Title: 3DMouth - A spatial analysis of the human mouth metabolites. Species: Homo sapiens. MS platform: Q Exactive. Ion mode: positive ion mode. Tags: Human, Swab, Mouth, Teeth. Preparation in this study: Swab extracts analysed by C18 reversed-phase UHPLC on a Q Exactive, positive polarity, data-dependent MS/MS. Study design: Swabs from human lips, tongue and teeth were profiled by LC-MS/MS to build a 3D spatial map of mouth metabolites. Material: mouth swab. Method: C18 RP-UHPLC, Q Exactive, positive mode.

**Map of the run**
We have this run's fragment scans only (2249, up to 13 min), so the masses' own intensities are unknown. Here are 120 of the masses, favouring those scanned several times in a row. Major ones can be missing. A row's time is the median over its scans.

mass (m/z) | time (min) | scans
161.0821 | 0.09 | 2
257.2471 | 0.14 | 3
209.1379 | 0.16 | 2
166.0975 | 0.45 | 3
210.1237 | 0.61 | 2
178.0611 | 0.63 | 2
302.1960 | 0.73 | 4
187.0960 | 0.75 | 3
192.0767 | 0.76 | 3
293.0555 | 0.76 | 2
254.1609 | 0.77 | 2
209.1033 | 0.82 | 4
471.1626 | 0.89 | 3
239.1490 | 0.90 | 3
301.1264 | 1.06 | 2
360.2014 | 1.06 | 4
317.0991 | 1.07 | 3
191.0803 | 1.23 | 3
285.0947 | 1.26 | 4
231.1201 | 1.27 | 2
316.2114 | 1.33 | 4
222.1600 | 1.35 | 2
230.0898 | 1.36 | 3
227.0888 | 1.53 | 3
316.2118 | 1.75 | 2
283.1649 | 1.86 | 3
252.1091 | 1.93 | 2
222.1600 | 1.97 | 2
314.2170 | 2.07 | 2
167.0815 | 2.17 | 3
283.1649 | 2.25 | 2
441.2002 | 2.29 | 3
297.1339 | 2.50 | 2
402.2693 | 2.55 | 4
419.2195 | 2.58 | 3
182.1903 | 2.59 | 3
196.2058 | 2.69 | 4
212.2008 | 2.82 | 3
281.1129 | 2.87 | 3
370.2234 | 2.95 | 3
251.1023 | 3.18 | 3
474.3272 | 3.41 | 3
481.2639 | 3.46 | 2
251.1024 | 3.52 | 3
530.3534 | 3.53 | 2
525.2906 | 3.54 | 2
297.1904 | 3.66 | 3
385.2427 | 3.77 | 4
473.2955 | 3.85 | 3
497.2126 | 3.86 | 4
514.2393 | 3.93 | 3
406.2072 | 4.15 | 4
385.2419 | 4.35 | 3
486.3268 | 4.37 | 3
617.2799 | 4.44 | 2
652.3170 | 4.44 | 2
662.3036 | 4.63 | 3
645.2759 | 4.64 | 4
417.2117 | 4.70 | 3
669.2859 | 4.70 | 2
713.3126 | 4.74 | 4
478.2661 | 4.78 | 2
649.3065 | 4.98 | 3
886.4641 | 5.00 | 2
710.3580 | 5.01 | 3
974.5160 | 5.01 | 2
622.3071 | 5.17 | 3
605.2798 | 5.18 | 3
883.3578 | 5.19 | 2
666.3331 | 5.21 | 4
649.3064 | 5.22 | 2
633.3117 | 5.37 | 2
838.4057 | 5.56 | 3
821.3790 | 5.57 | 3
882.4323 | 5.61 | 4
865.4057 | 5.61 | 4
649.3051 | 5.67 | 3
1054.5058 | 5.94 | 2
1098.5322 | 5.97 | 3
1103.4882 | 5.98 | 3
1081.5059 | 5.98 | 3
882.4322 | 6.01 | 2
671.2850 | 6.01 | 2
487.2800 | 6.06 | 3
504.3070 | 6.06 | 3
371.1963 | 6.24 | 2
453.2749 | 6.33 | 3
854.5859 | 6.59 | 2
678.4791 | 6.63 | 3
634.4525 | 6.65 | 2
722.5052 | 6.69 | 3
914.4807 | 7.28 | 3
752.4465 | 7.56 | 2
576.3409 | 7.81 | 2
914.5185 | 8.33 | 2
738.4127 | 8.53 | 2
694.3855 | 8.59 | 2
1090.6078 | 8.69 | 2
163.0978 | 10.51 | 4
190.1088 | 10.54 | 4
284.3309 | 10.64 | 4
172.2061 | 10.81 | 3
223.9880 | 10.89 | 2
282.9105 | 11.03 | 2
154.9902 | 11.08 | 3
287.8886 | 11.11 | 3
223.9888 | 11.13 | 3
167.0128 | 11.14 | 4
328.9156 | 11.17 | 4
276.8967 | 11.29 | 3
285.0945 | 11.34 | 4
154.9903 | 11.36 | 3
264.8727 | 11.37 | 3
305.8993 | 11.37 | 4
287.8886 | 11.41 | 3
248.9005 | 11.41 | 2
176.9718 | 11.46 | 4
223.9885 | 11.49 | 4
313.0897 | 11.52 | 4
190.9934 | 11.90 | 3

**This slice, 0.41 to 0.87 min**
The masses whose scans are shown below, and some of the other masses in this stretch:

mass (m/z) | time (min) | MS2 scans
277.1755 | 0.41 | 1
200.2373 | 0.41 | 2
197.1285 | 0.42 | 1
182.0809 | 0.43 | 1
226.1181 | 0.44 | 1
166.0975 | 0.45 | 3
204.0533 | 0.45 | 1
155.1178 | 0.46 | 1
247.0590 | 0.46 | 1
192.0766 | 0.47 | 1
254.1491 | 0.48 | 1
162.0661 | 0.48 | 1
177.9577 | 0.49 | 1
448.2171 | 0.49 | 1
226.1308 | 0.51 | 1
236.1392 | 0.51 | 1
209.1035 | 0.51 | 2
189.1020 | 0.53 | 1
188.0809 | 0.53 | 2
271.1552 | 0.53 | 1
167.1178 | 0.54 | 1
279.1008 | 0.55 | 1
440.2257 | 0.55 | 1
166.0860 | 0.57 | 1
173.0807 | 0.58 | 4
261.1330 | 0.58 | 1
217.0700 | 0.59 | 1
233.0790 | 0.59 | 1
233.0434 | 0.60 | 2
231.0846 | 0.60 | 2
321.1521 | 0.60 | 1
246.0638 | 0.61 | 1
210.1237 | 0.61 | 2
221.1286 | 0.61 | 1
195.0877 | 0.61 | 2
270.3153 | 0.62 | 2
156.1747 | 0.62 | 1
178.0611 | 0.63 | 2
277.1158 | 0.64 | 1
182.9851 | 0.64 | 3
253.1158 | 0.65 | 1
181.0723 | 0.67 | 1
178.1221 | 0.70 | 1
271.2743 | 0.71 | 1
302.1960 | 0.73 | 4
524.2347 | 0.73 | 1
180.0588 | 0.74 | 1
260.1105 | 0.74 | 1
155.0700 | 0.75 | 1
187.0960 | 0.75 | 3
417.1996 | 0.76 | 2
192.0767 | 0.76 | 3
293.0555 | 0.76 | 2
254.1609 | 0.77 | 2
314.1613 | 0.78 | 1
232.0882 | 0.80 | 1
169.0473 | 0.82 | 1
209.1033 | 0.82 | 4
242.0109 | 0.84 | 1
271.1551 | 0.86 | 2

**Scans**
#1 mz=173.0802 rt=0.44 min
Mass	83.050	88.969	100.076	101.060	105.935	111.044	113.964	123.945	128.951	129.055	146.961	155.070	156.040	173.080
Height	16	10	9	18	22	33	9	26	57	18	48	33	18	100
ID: The ion is C8H13O4+. A better scan would help confirm this.

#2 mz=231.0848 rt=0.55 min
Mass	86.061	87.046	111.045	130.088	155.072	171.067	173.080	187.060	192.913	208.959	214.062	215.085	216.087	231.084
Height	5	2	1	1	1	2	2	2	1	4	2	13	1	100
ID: Ion formula probably C9H12N4NaO2+. A better scan would help confirm this.

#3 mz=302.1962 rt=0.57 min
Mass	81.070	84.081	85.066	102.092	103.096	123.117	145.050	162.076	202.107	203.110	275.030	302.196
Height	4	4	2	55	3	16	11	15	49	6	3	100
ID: [M+H]+ of C15H27NO5; best candidate, uncertain: CC1(C)CC(O)CC(C)(C)N1CCOC(=O)CCC(=O)O. Confidence 0.52.
Candidates for C15H27NO5 [M+H]+, with the chance of each: 0.52 CC1(C)CC(O)CC(C)(C)N1CCOC(=O)CCC(=O)O; 0.48 something else
Peak formulas, by exact mass: 81.070 C6H9+; 84.081 C5H10N+; 85.066 C5H9O+; 102.092 C5H12NO+; 123.117 C9H15+; 145.050 C6H9O4+; 162.076 C6H12NO4+; 202.107 C9H16NO4+; 302.196 C15H28NO5+ precursor

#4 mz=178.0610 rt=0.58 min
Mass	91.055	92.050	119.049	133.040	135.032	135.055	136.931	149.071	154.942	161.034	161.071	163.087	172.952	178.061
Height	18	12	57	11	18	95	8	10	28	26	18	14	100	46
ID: The ion is C8H8N3O2+.

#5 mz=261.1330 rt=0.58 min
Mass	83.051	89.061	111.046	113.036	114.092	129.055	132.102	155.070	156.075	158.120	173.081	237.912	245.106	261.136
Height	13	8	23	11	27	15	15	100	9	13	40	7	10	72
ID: Likely magnesium adduct ion: MgC12H19N3O2+. Confidence 0.65.

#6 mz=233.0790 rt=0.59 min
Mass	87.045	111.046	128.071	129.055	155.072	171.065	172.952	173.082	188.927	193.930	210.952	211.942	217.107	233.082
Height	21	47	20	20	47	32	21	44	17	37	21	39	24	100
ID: Low-mass fragments fit 111.046 C6H7O2+, 87.045 C4H7O2+.

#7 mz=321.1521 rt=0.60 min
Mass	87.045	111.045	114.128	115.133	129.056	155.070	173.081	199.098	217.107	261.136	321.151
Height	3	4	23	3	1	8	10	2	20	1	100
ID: Low-mass fragments fit 114.128 C7H16N+, 111.045 C6H7O2+, 87.045 C4H7O2+.

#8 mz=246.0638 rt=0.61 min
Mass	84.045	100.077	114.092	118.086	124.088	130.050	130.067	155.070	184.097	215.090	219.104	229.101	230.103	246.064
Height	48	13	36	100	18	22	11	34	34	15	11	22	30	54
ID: Low-mass fragments fit 130.050 C5H8NO3+, 118.086 C5H12NO2+, 100.077 C5H10NO+, 84.045 C4H6NO+.

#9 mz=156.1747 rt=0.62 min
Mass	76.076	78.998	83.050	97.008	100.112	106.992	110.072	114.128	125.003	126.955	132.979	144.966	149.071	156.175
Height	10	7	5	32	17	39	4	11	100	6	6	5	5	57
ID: The ion is C10H22N+. Some main peaks are unassigned, so the spectrum may be mixed.

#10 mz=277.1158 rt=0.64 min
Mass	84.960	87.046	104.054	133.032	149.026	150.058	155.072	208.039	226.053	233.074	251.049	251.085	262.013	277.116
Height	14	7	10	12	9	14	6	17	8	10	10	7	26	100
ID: Likely calcium adduct ion: CaC11H25O3S+. Confidence 0.57.

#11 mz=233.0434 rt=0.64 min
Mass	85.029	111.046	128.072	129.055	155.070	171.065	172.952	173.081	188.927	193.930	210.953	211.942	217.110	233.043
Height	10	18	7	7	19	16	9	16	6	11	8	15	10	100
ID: Ion formula probably C8H10KN4O2+. Another ion of the same compound would help confirm this.

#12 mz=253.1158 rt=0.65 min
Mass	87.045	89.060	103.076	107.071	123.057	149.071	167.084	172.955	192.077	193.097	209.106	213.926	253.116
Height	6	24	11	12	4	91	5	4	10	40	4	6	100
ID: Low-mass fragments fit 107.071 C4H11O3+, 89.060 C4H9O2+, 87.045 C4H7O2+.

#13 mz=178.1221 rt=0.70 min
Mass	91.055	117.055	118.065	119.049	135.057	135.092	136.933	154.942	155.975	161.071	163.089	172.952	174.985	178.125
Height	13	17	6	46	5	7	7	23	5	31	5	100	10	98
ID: Precursor loses C3H9N to 119.049. Low-mass fragments fit 118.065 C8H8N+, 91.055 C7H7+.

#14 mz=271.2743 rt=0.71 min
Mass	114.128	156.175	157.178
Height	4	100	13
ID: Likely formula C16H34N2O ([M+H]+, ion C16H35N2O+). Confidence 0.86. Class: Carboxylic acids and derivatives.
Peak formulas, by exact mass: 114.128 C7H16N+; 156.175 C10H22N+

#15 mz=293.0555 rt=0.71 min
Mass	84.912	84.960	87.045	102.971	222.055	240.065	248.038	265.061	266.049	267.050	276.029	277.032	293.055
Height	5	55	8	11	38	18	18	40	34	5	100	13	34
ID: Likely iron adduct ion: FeC10H18N2O3Na+. Confidence 0.80.

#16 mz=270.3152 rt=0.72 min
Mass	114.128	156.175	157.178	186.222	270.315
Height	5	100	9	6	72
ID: Ion formula probably C18H40N+. Confidence 0.60.
Candidates for C18H40N [M]+, with the chance of each: 0.27 dihexyl(dipropyl)azanium, CCCCCC[N+](CCC)(CCC)CCCCCC; 0.73 something else
Peak formulas, by exact mass: 114.128 C7H16N+; 156.175 C10H22N+; 186.222 C12H28N+; 270.315 C18H40N+ precursor

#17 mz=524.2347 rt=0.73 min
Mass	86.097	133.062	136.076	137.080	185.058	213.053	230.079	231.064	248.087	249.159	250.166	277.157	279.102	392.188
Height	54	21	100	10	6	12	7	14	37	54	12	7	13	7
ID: Likely formula C23H33N5O9 ([M+H]+, ion C23H34N5O9+). Confidence 0.98. Class: Polypeptides.
Peak formulas, by exact mass: 86.097 C5H12N+; 133.062 C4H9N2O3+; 136.076 C8H10NO+; 185.058 C7H9N2O4+; 213.053 C8H9N2O5+; 248.087 C8H14N3O6+; 249.159 C14H21N2O2+; 279.102 C18H15O3+

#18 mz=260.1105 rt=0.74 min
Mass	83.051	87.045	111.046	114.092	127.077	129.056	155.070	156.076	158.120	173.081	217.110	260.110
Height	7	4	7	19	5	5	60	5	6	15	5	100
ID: Low-mass fragments fit 87.045 C4H7O2+, 83.051 C5H7O+. Ranked ion formulas (unconfirmed): C9H19NNaO6+ 0.15.

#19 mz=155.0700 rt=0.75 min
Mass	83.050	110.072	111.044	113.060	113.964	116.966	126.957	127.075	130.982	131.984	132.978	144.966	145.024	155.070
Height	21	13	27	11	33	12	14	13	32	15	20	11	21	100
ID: The ion is C8H11O3+. May be an in-source fragment.

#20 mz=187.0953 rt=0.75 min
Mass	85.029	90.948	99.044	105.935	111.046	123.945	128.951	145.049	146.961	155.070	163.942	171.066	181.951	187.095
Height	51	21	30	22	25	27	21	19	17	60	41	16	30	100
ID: Precursor loses C3H6 to 145.049. Low-mass fragments fit 111.046 C6H7O2+, 85.029 C4H5O2+.

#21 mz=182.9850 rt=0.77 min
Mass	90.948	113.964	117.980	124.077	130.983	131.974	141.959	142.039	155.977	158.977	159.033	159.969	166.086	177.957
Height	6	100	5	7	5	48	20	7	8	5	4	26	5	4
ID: Reads as inorganic or metal-containing ion. Confidence 0.80.

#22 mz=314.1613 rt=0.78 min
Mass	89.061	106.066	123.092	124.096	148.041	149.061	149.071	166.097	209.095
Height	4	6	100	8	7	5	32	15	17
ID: Likely formula C16H19N5O2 ([M+H]+, ion C16H20N5O2+). Confidence 0.73.
Peak formulas, by exact mass: 106.066 C7H8N+; 123.092 C7H11N2+; 148.041 C8H6NO2+; 149.061 C9H9O2+; 149.071 C8H9N2O+; 166.097 C8H12N3O+

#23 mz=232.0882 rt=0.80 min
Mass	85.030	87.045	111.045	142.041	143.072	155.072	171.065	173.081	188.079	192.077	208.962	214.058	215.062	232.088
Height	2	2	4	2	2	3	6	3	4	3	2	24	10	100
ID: Ion formula probably C9H12N4NaO2+. The selected precursor is its M+1 isotope peak. Confidence 0.68.

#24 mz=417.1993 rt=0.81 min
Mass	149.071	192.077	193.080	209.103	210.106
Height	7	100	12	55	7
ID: Ion formula probably C18H25N8O4+. Another ion of the same compound would help confirm this. Confidence 0.82.
Peak formulas, by exact mass: 149.071 C8H9N2O+; 192.077 C9H10N3O2+; 209.103 C9H13N4O2+

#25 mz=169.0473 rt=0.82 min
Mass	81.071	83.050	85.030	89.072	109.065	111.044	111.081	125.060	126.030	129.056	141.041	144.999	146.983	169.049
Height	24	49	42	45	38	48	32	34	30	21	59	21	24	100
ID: The ion at 85.030 would be the monomer if this is a proton-bound dimer. Low-mass fragments fit 85.030 C4H5O2+.

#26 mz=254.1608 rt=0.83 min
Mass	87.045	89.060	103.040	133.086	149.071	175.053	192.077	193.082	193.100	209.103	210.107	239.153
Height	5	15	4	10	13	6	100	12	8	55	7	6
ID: Ion formula probably C10H24NO6+. This spectrum alone may not be enough to confirm it. Some main peaks are unassigned, so the spectrum may be mixed.

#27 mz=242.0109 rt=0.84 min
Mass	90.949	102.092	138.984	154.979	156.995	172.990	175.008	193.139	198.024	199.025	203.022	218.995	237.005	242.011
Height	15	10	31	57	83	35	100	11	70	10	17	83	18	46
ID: Likely iron adduct ion: FeC8H12NO4+. Confidence 0.91.

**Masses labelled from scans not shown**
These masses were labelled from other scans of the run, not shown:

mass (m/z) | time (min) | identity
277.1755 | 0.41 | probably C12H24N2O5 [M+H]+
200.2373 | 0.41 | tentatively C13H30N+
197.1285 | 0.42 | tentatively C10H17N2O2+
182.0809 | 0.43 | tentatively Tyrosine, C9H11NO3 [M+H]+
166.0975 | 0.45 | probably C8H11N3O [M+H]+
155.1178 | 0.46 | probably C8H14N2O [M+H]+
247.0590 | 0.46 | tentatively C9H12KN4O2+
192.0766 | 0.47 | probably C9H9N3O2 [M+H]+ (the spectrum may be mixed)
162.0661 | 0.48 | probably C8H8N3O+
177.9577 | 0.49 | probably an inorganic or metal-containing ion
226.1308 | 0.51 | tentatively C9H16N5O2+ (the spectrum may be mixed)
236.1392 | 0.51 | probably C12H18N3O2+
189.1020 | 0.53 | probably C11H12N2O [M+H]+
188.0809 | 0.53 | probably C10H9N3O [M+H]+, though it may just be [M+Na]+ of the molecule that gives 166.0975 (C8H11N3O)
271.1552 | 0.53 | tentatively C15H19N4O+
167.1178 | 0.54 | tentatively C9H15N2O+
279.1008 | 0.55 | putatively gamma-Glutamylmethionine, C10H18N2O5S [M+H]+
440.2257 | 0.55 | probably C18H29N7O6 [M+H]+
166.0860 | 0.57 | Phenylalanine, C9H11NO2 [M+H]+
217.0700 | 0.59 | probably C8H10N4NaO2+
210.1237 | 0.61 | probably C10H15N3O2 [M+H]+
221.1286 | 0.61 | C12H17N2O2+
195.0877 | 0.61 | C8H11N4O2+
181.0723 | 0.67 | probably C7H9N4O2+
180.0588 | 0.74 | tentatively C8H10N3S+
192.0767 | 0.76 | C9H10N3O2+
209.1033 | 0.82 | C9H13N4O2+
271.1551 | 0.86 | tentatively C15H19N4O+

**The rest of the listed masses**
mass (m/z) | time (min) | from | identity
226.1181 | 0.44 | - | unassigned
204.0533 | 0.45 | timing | probably [M+K]+ of the molecule that gives 166.0975 (C8H11N3O)
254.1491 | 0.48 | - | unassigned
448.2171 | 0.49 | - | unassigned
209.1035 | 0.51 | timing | probably [M+NH4]+ of the molecule that gives 192.0766 (C9H9N3O2)
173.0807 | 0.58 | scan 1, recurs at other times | probably C8H13O4+ (perhaps background, or a peak's tail)
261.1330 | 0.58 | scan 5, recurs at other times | probably a magnesium adduct ion (perhaps background, or a peak's tail)
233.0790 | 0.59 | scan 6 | unassigned
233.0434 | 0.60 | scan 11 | tentatively C8H10KN4O2+
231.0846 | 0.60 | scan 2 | tentatively C9H12N4NaO2+
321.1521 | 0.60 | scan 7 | unassigned
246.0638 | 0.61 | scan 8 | unassigned
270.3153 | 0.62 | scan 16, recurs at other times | tentatively C18H40N+ (perhaps background, or a peak's tail)
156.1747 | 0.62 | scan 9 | probably C10H22N+ (the spectrum may be mixed)
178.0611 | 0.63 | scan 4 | probably C8H8N3O2+
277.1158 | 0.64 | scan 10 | probably a calcium adduct ion
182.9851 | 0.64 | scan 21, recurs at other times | probably an inorganic or metal-containing ion (perhaps background, or a peak's tail)
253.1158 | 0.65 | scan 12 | unassigned
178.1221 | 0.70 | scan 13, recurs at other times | unassigned (perhaps background, or a peak's tail)
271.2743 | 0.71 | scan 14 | probably C16H34N2O [M+H]+
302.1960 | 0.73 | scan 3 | tentatively CC1(C)CC(O)CC(C)(C)N1CCOC(=O)CCC(=O)O, C15H27NO5 [M+H]+, usually a lab contaminant
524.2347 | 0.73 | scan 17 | probably C23H33N5O9 [M+H]+
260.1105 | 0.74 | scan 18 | unassigned
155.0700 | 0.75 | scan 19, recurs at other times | probably C8H11O3+ (perhaps background, or a peak's tail)
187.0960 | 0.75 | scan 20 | unassigned
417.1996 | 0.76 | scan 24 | tentatively C18H25N8O4+
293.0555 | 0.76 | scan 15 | probably an iron adduct ion
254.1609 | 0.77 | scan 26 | tentatively C10H24NO6+ (the spectrum may be mixed)
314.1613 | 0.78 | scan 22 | probably C16H19N5O2 [M+H]+
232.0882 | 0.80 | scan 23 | perhaps an isotope peak of C9H12N4NaO2+
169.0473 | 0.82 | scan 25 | unassigned
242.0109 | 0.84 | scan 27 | probably an iron adduct ion

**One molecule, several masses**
- At 0.45 min, 2 masses probably come from one molecule, C8H11N3O: 166.0975 [M+H]+ and 204.0533 [M+K]+.
- At 0.47 min, 2 masses probably come from one molecule, C9H9N3O2: 192.0766 [M+H]+ and 209.1035 [M+NH4]+.